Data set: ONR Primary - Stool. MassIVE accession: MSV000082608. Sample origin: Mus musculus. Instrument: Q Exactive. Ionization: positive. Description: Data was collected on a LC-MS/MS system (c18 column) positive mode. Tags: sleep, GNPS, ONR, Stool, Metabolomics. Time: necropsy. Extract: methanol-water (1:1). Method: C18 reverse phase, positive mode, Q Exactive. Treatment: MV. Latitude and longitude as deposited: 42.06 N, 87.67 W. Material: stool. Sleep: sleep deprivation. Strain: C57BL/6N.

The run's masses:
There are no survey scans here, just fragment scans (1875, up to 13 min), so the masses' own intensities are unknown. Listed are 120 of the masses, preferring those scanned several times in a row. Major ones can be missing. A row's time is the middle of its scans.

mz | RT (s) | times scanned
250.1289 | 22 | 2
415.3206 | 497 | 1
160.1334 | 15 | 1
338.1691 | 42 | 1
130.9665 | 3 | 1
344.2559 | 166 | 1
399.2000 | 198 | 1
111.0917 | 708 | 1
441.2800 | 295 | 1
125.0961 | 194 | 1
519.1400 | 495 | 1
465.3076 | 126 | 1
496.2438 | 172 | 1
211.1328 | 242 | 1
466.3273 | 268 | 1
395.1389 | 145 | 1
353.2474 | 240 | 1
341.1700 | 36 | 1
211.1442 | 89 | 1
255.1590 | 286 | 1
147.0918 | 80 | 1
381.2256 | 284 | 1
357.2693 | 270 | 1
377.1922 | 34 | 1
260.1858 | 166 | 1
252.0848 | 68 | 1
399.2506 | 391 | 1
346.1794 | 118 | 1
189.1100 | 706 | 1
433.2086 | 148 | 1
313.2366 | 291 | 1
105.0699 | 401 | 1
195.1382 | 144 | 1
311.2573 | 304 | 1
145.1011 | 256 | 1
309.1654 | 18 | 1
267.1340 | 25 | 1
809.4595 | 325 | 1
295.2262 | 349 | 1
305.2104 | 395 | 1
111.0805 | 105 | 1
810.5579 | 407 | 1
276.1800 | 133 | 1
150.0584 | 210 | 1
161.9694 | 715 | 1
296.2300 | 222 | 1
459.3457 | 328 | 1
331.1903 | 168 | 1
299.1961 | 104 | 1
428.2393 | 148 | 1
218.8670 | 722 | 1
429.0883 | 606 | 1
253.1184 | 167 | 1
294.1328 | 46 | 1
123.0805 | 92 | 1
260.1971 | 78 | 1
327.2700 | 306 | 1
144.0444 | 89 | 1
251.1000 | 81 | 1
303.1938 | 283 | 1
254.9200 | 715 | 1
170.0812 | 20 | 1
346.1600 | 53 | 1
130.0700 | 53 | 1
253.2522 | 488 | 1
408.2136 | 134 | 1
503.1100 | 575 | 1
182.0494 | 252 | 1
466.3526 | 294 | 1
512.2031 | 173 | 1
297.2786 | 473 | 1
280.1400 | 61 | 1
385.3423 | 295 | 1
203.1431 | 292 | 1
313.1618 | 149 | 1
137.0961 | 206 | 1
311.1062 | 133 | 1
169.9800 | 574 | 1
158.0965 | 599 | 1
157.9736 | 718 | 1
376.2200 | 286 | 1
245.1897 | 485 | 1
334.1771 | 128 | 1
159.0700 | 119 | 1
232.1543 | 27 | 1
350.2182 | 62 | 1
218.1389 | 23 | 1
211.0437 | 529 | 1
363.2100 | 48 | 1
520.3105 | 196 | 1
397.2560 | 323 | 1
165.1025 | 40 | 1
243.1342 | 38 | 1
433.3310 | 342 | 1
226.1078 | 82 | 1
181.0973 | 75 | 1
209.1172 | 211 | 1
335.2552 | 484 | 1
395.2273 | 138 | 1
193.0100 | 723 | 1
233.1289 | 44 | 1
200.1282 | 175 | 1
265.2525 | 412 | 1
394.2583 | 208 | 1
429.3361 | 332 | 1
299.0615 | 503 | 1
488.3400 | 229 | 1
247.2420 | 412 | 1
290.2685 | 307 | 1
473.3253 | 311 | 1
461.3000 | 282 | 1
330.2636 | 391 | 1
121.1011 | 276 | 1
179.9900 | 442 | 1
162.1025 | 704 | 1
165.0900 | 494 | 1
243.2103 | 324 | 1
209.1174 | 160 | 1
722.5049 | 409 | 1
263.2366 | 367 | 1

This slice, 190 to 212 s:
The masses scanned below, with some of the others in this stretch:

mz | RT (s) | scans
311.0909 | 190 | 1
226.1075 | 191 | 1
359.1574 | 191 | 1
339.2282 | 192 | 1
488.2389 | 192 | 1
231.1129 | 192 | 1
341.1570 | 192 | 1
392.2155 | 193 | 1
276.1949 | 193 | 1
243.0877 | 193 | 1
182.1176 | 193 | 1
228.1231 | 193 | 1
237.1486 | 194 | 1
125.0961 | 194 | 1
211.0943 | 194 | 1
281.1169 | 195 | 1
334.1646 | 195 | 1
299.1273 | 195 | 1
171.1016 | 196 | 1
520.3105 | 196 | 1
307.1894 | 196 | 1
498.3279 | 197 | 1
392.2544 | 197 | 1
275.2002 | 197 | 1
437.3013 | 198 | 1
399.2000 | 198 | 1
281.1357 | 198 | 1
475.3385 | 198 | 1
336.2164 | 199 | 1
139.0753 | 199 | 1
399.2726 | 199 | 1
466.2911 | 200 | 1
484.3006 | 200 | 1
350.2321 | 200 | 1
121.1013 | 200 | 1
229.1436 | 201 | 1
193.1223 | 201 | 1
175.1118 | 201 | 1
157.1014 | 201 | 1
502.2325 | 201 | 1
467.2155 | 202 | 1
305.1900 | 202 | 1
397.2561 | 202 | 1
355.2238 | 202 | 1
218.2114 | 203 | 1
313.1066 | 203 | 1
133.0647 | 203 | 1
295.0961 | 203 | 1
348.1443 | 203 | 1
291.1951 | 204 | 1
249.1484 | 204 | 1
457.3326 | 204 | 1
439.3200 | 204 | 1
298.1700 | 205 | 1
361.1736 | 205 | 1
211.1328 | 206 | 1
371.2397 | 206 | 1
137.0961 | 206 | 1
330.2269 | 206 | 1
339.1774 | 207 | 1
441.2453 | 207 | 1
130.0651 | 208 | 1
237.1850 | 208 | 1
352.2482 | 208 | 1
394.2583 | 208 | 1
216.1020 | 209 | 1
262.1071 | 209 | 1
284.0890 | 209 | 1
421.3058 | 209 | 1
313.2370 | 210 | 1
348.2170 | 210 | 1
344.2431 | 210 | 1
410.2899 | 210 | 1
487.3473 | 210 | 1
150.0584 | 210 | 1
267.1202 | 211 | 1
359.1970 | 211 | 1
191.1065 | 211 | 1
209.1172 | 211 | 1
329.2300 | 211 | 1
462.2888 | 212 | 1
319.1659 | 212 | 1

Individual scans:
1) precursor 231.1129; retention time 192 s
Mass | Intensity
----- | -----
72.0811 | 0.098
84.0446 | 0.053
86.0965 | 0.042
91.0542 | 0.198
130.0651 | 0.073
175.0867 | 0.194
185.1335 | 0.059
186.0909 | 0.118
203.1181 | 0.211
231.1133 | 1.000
Composition C13H15N2O2+; not identified further. Likely class: Carboxylic acids and derivatives.
Peaks:
  231.1133: C13H15N2O2+ (precursor)
  203.1181: C12H15N2O+
  186.0909: C12H12NO+
  175.0867: C10H11N2O+
  130.0651: C9H8N+
  91.0542: C7H7+
  84.0446: C4H6NO+
  72.0811: C4H10N+
Possible structures (probability):
  O=C1NC2CCC(=O)N2C1Cc1ccccc1 as [M+H]+: 0.06
  3-benzyl-6-(2-hydroxyethyl)piperazine-2,5-dione, O=C1NC(Cc2ccccc2)C(=O)NC1CCO as [M+H-H2O]+: 0.04
  other: 0.90

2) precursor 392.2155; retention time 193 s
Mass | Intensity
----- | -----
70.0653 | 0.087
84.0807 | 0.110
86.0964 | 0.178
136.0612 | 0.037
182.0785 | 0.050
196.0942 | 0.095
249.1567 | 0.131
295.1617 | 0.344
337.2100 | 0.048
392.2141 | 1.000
Likely formula C18H31N3O5 ([M+Na]+, ion C18H31N3NaO5+).
Peaks:
  392.2141: C18H31N3NaO5+ (precursor)
  337.2100: C16H30N2NaO4+
  295.1617: C13H24N2NaO4+
  249.1567: C12H22N2NaO2+
  196.0942: C8H15NNaO3+
  182.0785: C7H13NNaO3+
  136.0612: C4H10NO4+
  86.0964: C5H12N+
  84.0807: C5H10N+
  70.0653: C4H8N+

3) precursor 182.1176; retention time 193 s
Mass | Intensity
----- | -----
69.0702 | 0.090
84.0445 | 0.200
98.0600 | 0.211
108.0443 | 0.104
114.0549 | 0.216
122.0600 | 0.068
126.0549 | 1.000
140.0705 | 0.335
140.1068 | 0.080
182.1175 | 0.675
Composition C10H16NO2+; not identified further.
Peaks:
  182.1175: C10H16NO2+ (precursor)
  140.1068: C8H14NO+
  140.0705: C7H10NO2+
  126.0549: C6H8NO2+
  122.0600: C7H8NO+
  114.0549: C5H8NO2+
  108.0443: C6H6NO+
  98.0600: C5H8NO+
  84.0445: C4H6NO+
  69.0702: C5H9+

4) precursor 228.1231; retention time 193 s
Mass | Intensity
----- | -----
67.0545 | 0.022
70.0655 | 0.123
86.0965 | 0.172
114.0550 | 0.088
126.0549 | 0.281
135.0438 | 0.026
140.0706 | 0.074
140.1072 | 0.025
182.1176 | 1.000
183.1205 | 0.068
Likely formula C11H17NO4 ([M+H]+, ion C11H18NO4+). Likely class: Carboxylic acids and derivatives.
Peaks:
  182.1176: C10H16NO2+
  140.0706: C7H10NO2+
  126.0549: C6H8NO2+
  114.0550: C5H8NO2+
  86.0965: C5H12N+
  70.0655: C4H8N+
Possible structures for C11H17NO4 [M+H]+ (probability):
  2-(2,6-dioxopiperidin-1-yl)-4-methylpentanoic acid, CC(C)CC(C(=O)O)N1C(=O)CCCC1=O: 0.14
  2-(2,6-dioxopiperidin-1-yl)-3-methylpentanoic acid, CCC(C)C(C(=O)O)N1C(=O)CCCC1=O: 0.14
  2-(2,6-dioxopiperidin-1-yl)hexanoic acid, CCCCC(C(=O)O)N1C(=O)CCCC1=O: 0.08
  other: 0.64

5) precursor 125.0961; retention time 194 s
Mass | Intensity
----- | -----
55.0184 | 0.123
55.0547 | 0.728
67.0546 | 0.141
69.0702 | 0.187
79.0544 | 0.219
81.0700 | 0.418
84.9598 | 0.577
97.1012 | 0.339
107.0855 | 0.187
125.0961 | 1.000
Composition C8H13O+; not identified further. Possibly formed in the source.
Peaks:
  125.0961: C8H13O+ (precursor)
  107.0855: C8H11+
  97.1012: C7H13+
  81.0700: C6H9+
  79.0544: C6H7+
  69.0702: C5H9+
  67.0546: C5H7+
  55.0547: C4H7+
  55.0184: C3H3O+

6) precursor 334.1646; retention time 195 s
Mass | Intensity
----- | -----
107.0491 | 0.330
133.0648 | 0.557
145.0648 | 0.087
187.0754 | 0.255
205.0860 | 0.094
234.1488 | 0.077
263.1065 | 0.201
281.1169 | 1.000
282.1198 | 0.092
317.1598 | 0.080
Likely formula C18H20O5 ([M+NH4]+, ion C18H24NO5+).
Peaks:
  281.1169: C18H17O3+
  263.1065: C18H15O2+
  234.1488: C14H20NO2+
  205.0860: C12H13O3+
  187.0754: C12H11O2+
  145.0648: C10H9O+
  133.0648: C9H9O+
  107.0491: C7H7O+

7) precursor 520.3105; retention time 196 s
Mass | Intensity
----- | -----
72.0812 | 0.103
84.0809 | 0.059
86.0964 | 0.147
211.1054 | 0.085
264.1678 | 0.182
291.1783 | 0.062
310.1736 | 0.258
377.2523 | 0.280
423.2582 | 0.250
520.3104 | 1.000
Likely formula C24H43N5O6 ([M+Na]+, ion C24H43N5NaO6+). Another ion of the same compound would help confirm this.
Peaks:
  520.3104: C24H43N5NaO6+ (precursor)
  423.2582: C19H36N4NaO5+
  377.2523: C18H34N4NaO3+
  291.1783: C13H24N4NaO2+
  211.1054: C8H16N2NaO3+
  86.0964: C5H12N+
  84.0809: C5H10N+
  72.0812: C4H10N+

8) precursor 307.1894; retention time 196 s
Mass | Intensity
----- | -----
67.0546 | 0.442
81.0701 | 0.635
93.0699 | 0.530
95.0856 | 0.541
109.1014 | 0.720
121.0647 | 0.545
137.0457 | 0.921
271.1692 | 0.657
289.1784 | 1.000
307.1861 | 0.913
Mass differences fit H2O to 289.1784, 2 H2O to 271.1692. By mass alone: 137.0457 C5H5N4O+, 121.0647 C8H9O+, 109.1014 C8H13+, 95.0856 C7H11+, 93.0699 C7H9+, 81.0701 C6H9+, 67.0546 C5H7+.

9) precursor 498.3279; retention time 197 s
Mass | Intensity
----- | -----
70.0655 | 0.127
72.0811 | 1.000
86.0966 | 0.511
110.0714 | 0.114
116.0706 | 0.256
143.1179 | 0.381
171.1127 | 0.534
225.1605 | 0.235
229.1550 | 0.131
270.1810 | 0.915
Comes out with scan 7, and together they fit one molecule, C24H43N5O6, as [M+Na]+ there and [M+H]+ here. The ion is then C24H44N5O6+.
Peaks:
  270.1810: C13H24N3O3+
  229.1550: C11H21N2O3+
  225.1605: C12H21N2O2+
  171.1127: C8H15N2O2+
  143.1179: C7H15N2O+
  116.0706: C5H10NO2+
  110.0714: C5H8N3+
  86.0966: C5H12N+
  72.0811: C4H10N+
  70.0655: C4H8N+

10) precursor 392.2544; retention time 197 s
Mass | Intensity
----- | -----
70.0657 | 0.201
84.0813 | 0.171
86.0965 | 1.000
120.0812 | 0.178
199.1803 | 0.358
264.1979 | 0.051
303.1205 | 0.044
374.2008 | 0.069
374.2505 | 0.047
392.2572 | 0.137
Tentatively Leu-Leu-Phe, CC(C)CC(N)C(=O)NC(CC(C)C)C(=O)NC(Cc1ccccc1)C(=O)O or a related isomer (C21H33N3O4, [M+H]+). Likely class: Polypeptides.
Peaks:
  392.2572: C21H34N3O4+ (precursor)
  199.1803: C11H23N2O+
  120.0812: C8H10N+
  86.0965: C5H12N+
  84.0813: C5H10N+
  70.0657: C4H8N+
Possible structures for C21H33N3O4 [M+H]+ (probability):
  Leu-Leu-Phe, CC(C)CC(N)C(=O)NC(CC(C)C)C(=O)NC(Cc1ccccc1)C(=O)O: 0.20
  Ile-Leu-Phe, CCC(C)C(N)C(=O)NC(CC(C)C)C(=O)NC(Cc1ccccc1)C(=O)O: 0.05
  Leu-Ile-Phe, CCC(C)C(NC(=O)C(N)CC(C)C)C(=O)NC(Cc1ccccc1)C(=O)O: 0.05
  Ile-Ile-Phe, CCC(C)C(N)C(=O)NC(C(=O)NC(Cc1ccccc1)C(=O)O)C(C)CC: 0.04
  other: 0.66

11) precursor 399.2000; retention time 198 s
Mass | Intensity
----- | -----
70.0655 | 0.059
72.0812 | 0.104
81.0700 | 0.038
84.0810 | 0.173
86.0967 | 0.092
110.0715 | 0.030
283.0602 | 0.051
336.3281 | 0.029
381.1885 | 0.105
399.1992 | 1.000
Ion C22H25F2N4O+; neutral C22H24F2N4O, RDBE 12; structure open.
Peaks:
  399.1992: C22H25F2N4O+ (precursor)
  381.1885: C22H23F2N4+
  86.0967: C5H12N+
  84.0810: C5H10N+
  81.0700: C6H9+
  72.0812: C4H10N+
  70.0655: C4H8N+

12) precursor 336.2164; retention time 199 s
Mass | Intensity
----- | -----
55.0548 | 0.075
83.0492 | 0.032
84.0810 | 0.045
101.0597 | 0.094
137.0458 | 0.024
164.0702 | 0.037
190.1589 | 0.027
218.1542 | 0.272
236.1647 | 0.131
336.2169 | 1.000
Composition C19H30NO4+; not identified further.
Peaks:
  336.2169: C19H30NO4+ (precursor)
  236.1647: C14H22NO2+
  218.1542: C14H20NO+
  190.1589: C13H20N+
  164.0702: C9H10NO2+
  101.0597: C5H9O2+
  84.0810: C5H10N+
  83.0492: C5H7O+
  55.0548: C4H7+

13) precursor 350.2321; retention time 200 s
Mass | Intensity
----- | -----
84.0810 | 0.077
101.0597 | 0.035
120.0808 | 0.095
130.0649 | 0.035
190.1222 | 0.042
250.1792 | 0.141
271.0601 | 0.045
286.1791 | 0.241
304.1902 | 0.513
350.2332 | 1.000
Composition C20H32NO4+; not identified further.
Peaks:
  350.2332: C20H32NO4+ (precursor)
  304.1902: C18H26NO3+
  286.1791: C18H24NO2+
  250.1792: C15H24NO2+
  190.1222: C12H16NO+
  130.0649: C9H8N+
  120.0808: C8H10N+
  101.0597: C5H9O2+
  84.0810: C5H10N+

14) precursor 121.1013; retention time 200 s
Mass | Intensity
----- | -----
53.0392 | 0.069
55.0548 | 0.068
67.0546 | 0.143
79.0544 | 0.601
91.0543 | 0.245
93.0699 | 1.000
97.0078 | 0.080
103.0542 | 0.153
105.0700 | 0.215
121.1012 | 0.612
Composition C9H13+; not identified further.
Peaks:
  121.1012: C9H13+ (precursor)
  105.0700: C8H9+
  93.0699: C7H9+
  91.0543: C7H7+
  79.0544: C6H7+
  67.0546: C5H7+
  55.0548: C4H7+
  53.0392: C4H5+

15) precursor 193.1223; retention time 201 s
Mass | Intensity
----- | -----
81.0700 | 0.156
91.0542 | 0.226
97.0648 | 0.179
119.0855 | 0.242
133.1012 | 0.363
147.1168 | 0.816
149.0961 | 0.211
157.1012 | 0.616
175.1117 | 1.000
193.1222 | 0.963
Composition C12H17O2+; not identified further.
Peaks:
  193.1222: C12H17O2+ (precursor)
  175.1117: C12H15O+
  157.1012: C12H13+
  149.0961: C10H13O+
  147.1168: C11H15+
  133.1012: C10H13+
  119.0855: C9H11+
  97.0648: C6H9O+
  91.0542: C7H7+
  81.0700: C6H9+

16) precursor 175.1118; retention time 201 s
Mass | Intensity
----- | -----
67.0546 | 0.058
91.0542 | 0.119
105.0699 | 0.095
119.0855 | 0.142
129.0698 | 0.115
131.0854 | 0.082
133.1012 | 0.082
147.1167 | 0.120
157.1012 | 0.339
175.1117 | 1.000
Composition C12H15O+; not identified further. Possibly formed in the source.
Peaks:
  175.1117: C12H15O+ (precursor)
  157.1012: C12H13+
  147.1167: C11H15+
  133.1012: C10H13+
  131.0854: C10H11+
  129.0698: C10H9+
  119.0855: C9H11+
  105.0699: C8H9+
  91.0542: C7H7+
  67.0546: C5H7+

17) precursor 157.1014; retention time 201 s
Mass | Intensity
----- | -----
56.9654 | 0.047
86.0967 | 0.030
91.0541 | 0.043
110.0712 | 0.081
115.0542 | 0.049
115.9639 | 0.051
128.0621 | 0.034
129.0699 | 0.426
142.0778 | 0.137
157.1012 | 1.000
Composition C12H13+; not identified further.
Peaks:
  157.1012: C12H13+ (precursor)
  142.0778: C11H10+•
  129.0699: C10H9+
  115.0542: C9H7+
  91.0541: C7H7+

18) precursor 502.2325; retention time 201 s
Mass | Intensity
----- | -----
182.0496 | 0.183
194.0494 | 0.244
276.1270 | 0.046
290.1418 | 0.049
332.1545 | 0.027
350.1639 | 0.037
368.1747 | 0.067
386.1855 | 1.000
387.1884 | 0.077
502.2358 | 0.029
Unassigned.

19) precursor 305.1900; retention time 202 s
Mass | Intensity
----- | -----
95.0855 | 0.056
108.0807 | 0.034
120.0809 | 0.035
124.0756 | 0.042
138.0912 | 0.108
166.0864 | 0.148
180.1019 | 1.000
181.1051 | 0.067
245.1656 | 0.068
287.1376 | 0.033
By mass alone: 95.0855 C7H11+.

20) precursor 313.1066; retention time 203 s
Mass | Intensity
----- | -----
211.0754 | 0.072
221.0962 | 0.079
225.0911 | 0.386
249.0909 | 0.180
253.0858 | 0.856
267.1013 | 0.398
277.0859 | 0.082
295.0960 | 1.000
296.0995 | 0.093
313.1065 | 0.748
Likely formula C18H16O5 ([M+H]+, ion C18H17O5+).
Peaks:
  313.1065: C18H17O5+ (precursor)
  295.0960: C18H15O4+
  277.0859: C18H13O3+
  267.1013: C17H15O3+
  253.0858: C16H13O3+
  249.0909: C17H13O2+
  225.0911: C15H13O2+
  221.0962: C16H13O+
  211.0754: C14H11O2+

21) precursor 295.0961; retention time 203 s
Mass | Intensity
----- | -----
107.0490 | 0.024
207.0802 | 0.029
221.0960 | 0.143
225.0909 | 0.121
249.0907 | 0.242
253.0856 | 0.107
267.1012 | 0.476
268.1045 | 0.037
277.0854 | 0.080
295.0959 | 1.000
Comes out with scan 20, and together they fit one molecule, C18H16O5, as [M+H]+ there and [M+H-H2O]+ here. So this ion is probably C18H15O4+.
Peaks:
  295.0959: C18H15O4+ (precursor)
  277.0854: C18H13O3+
  267.1012: C17H15O3+
  253.0856: C16H13O3+
  249.0907: C17H13O2+
  225.0909: C15H13O2+
  221.0960: C16H13O+
  207.0802: C15H11O+
  107.0490: C7H7O+

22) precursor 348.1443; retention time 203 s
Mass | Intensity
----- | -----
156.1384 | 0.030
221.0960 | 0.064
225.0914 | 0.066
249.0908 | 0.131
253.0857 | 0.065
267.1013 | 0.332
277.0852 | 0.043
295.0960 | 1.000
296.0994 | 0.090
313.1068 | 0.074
Composition C18H22NO6+; not identified further.
Peaks:
  313.1068: C18H17O5+
  295.0960: C18H15O4+
  277.0852: C18H13O3+
  267.1013: C17H15O3+
  253.0857: C16H13O3+
  249.0908: C17H13O2+
  225.0914: C15H13O2+
  221.0960: C16H13O+

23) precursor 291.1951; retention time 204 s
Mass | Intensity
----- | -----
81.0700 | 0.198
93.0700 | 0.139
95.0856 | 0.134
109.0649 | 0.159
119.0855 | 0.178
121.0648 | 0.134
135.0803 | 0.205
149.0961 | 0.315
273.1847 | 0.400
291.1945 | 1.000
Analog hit: FA 18:2;O3 | [M+H-2H2O]+ | delta -2.0157 | -H2. Ion formula C18H27O3+. The link is tentative.
Peaks:
  291.1945: C18H27O3+ (precursor)
  273.1847: C18H25O2+
  149.0961: C10H13O+
  135.0803: C9H11O+
  121.0648: C8H9O+
  119.0855: C9H11+
  109.0649: C7H9O+
  95.0856: C7H11+
  93.0700: C7H9+
  81.0700: C6H9+

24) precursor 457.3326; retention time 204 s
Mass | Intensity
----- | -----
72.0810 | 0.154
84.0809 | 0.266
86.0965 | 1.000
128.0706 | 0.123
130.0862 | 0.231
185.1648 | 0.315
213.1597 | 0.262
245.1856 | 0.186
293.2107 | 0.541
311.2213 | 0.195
By mass alone: 130.0862 C6H12NO2+, 128.0706 C6H10NO2+, 86.0965 C5H12N+, 84.0809 C5H10N+, 72.0810 C4H10N+.

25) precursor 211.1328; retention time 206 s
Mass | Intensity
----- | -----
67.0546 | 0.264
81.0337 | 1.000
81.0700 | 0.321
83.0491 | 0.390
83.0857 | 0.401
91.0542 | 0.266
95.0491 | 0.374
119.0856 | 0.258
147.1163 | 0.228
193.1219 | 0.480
Composition C12H19O3+; not identified further.
Peaks:
  193.1219: C12H17O2+
  147.1163: C11H15+
  119.0856: C9H11+
  95.0491: C6H7O+
  91.0542: C7H7+
  83.0857: C6H11+
  83.0491: C5H7O+
  81.0700: C6H9+
  81.0337: C5H5O+
  67.0546: C5H7+

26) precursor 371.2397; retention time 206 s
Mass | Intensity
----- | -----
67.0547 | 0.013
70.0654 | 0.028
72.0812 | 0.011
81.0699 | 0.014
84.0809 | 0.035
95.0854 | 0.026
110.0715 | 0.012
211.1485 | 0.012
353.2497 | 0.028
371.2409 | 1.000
By mass alone: 110.0715 C5H8N3+, 95.0854 C7H11+, 84.0809 C5H10N+, 81.0699 C6H9+, 72.0812 C4H10N+, 70.0654 C4H8N+, 67.0547 C5H7+.

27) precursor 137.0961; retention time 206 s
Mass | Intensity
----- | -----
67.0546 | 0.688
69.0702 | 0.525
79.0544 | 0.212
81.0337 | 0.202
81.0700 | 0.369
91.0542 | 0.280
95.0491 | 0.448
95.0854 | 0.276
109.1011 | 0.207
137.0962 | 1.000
Composition C9H13O+; not identified further.
Peaks:
  137.0962: C9H13O+ (precursor)
  109.1011: C8H13+
  95.0854: C7H11+
  95.0491: C6H7O+
  91.0542: C7H7+
  81.0700: C6H9+
  81.0337: C5H5O+
  79.0544: C6H7+
  69.0702: C5H9+
  67.0546: C5H7+

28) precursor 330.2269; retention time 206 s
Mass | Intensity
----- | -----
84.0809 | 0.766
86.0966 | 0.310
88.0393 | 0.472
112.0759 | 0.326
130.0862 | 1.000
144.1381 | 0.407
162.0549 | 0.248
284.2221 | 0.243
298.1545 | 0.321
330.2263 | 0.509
Tentative composition C17H32NO5+.
Peaks:
  330.2263: C17H32NO5+ (precursor)
  284.2221: C16H30NO3+
  162.0549: C9H8NO2+
  144.1381: C8H18NO+
  130.0862: C6H12NO2+
  112.0759: C6H10NO+
  88.0393: C3H6NO2+
  86.0966: C5H12N+
  84.0809: C5H10N+

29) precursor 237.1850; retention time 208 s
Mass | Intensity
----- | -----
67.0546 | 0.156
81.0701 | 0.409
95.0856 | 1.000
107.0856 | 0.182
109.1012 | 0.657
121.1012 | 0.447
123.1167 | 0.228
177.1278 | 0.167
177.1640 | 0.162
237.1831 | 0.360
Likely formula C15H24O2 ([M+H]+, ion C15H25O2+).
Peaks:
  237.1831: C15H25O2+ (precursor)
  177.1640: C13H21+
  177.1278: C12H17O+
  123.1167: C9H15+
  121.1012: C9H13+
  109.1012: C8H13+
  107.0856: C8H11+
  95.0856: C7H11+
  81.0701: C6H9+
  67.0546: C5H7+

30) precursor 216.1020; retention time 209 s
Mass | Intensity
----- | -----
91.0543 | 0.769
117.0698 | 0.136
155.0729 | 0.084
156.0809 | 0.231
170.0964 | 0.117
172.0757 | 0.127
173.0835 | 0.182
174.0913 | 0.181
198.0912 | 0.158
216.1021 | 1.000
Composition C13H14NO2+; not identified further.
Peaks:
  216.1021: C13H14NO2+ (precursor)
  198.0912: C13H12NO+
  174.0913: C11H12NO+
  173.0835: C11H11NO+•
  172.0757: C11H10NO+
  170.0964: C12H12N+
  156.0809: C11H10N+
  155.0729: C11H9N+•
  117.0698: C9H9+
  91.0543: C7H7+

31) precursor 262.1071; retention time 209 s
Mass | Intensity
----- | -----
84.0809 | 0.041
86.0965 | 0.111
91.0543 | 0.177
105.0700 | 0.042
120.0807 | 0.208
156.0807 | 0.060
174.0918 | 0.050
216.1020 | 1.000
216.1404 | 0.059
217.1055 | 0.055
Likely formula C14H15NO4 ([M+H]+, ion C14H16NO4+).
Peaks:
  216.1020: C13H14NO2+
  174.0918: C11H12NO+
  156.0807: C11H10N+
  120.0807: C8H10N+
  105.0700: C8H9+
  91.0543: C7H7+
  84.0809: C5H10N+
Possible structures for C14H15NO4 [M+H]+ (probability):
  CC(=O)C=CC(=O)NC(Cc1ccccc1)C(=O)O (in silico): 0.14
  other: 0.86

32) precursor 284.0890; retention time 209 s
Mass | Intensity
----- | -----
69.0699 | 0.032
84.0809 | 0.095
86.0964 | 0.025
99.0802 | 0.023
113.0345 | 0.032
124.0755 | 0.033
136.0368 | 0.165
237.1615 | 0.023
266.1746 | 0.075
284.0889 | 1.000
Appears at about the same time as scan 31, and together they fit one molecule, C14H15NO4, as [M+H]+ there and [M+Na]+ here. So this ion is probably C14H15NNaO4+.
Peaks:
  284.0889: C14H15NNaO4+ (precursor)
  136.0368: C5H7NNaO2+
  124.0755: C7H10NO+
  99.0802: C6H11O+
  84.0809: C5H10N+
  69.0699: C5H9+

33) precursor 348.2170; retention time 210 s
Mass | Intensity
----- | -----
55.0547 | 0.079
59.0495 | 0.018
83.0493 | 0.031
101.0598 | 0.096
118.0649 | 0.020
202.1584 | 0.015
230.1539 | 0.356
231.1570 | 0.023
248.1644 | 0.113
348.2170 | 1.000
Tentative composition C20H30NO4+.
Peaks:
  348.2170: C20H30NO4+ (precursor)
  248.1644: C15H22NO2+
  230.1539: C15H20NO+
  202.1584: C14H20N+
  118.0649: C8H8N+
  101.0598: C5H9O2+
  83.0493: C5H7O+
  59.0495: C3H7O+
  55.0547: C4H7+

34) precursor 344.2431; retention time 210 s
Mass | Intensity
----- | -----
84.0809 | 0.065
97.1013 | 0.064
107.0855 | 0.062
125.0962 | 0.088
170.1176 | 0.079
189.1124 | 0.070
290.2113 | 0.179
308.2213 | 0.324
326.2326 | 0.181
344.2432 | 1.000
Composition C18H34NO5+; not identified further.
Peaks:
  344.2432: C18H34NO5+ (precursor)
  326.2326: C18H32NO4+
  308.2213: C18H30NO3+
  290.2113: C18H28NO2+
  189.1124: C9H17O4+
  170.1176: C9H16NO2+
  125.0962: C8H13O+
  107.0855: C8H11+
  97.1013: C7H13+
  84.0809: C5H10N+

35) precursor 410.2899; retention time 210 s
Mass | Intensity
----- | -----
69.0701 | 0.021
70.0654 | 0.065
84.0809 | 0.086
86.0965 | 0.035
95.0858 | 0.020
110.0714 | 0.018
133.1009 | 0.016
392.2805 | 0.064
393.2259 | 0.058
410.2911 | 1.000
Tentative composition C23H40NO5+.
Peaks:
  410.2911: C23H40NO5+ (precursor)
  392.2805: C23H38NO4+
  133.1009: C10H13+
  95.0858: C7H11+
  86.0965: C5H12N+
  84.0809: C5H10N+
  70.0654: C4H8N+
  69.0701: C5H9+
Possible structures for C23H39NO5 [M+H]+ (probability):
  COCC1OCC2(C)C(CCC3(C)C(CC(=O)N4CCCCC4)C(O)CCC23)O1: 0.29
  other: 0.71

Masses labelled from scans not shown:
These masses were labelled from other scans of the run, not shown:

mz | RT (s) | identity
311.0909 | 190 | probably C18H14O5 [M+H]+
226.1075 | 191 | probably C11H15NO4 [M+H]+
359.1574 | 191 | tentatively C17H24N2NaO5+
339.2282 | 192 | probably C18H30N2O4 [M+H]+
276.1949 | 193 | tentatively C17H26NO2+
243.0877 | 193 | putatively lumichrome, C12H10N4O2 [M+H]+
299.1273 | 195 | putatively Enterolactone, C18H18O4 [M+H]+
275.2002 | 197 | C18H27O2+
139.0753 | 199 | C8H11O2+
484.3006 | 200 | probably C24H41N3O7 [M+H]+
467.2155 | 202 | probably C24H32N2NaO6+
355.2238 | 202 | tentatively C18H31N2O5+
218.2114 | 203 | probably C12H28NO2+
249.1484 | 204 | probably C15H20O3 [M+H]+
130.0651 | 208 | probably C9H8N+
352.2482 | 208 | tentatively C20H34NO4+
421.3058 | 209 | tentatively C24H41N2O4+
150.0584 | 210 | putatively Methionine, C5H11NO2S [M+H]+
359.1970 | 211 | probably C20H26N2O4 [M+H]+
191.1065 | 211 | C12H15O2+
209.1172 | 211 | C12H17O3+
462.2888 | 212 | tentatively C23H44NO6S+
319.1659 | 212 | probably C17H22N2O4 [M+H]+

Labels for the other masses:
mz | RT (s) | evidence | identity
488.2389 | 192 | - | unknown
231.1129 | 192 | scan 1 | C13H15N2O2+
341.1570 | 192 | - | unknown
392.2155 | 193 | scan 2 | probably C18H31N3O5 [M+Na]+
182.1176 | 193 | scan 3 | C10H16NO2+
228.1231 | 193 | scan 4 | probably C11H17NO4 [M+H]+
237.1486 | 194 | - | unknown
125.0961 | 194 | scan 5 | C8H13O+
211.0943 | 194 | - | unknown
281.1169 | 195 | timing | probably [M+H-H2O]+ of the molecule that gives 299.1273 (putatively Enterolactone)
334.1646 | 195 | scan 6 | probably C18H20O5 [M+NH4]+
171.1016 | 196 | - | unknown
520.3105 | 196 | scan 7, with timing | probably [M+Na]+ of the molecule that gives 498.3279 (C24H43N5O6)
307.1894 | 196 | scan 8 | unknown
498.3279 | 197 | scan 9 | probably C24H43N5O6 [M+H]+
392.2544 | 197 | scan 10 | tentatively Leu-Leu-Phe or an isomer, C21H33N3O4 [M+H]+
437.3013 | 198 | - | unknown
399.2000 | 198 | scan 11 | C22H25F2N4O+
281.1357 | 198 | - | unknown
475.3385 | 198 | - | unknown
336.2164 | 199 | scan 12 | C19H30NO4+
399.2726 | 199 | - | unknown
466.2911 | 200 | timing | probably [M+H-H2O]+ of the molecule that gives 484.3006 (C24H41N3O7)
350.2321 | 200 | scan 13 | C20H32NO4+
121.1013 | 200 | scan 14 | C9H13+
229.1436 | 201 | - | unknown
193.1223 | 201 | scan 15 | C12H17O2+
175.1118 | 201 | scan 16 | C12H15O+
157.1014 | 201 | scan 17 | C12H13+
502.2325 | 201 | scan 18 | unknown
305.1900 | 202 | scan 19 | unknown
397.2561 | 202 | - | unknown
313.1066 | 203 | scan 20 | probably C18H16O5 [M+H]+
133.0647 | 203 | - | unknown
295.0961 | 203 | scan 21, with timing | probably [M+H-H2O]+ of the molecule that gives 313.1066 (C18H16O5)
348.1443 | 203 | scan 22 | C18H22NO6+
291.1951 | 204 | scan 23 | C18H27O3+
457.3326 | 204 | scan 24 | unknown
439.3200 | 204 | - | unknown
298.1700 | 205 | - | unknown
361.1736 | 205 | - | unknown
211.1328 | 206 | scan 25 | C12H19O3+
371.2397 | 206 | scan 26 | unknown
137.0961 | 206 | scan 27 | C9H13O+
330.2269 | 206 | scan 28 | tentatively C17H32NO5+
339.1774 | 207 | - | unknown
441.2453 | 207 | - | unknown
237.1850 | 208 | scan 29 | probably C15H24O2 [M+H]+
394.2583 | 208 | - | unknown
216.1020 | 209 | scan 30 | C13H14NO2+
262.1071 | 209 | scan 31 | probably C14H15NO4 [M+H]+
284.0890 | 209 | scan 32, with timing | probably [M+Na]+ of the molecule that gives 262.1071 (C14H15NO4)
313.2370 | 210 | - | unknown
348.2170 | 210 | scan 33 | tentatively C20H30NO4+
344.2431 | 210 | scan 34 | C18H34NO5+
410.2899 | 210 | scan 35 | tentatively C23H40NO5+
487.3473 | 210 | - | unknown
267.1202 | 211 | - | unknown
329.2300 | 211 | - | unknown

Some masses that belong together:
- At 195 s, 2 masses probably come from one molecule, putatively Enterolactone (C18H18O4): 299.1273 [M+H]+ and 281.1169 [M+H-H2O]+.
- At 197 s, 2 masses probably come from one molecule, C24H43N5O6: 498.3279 [M+H]+ and 520.3105 [M+Na]+.
- At 200 s, 2 masses probably come from one molecule, C24H41N3O7: 484.3006 [M+H]+ and 466.2911 [M+H-H2O]+.
- At 203 s, 2 masses probably come from one molecule, C18H16O5: 313.1066 [M+H]+ and 295.0961 [M+H-H2O]+.
- At 209 s, 2 masses probably come from one molecule, C14H15NO4: 262.1071 [M+H]+ and 284.0890 [M+Na]+.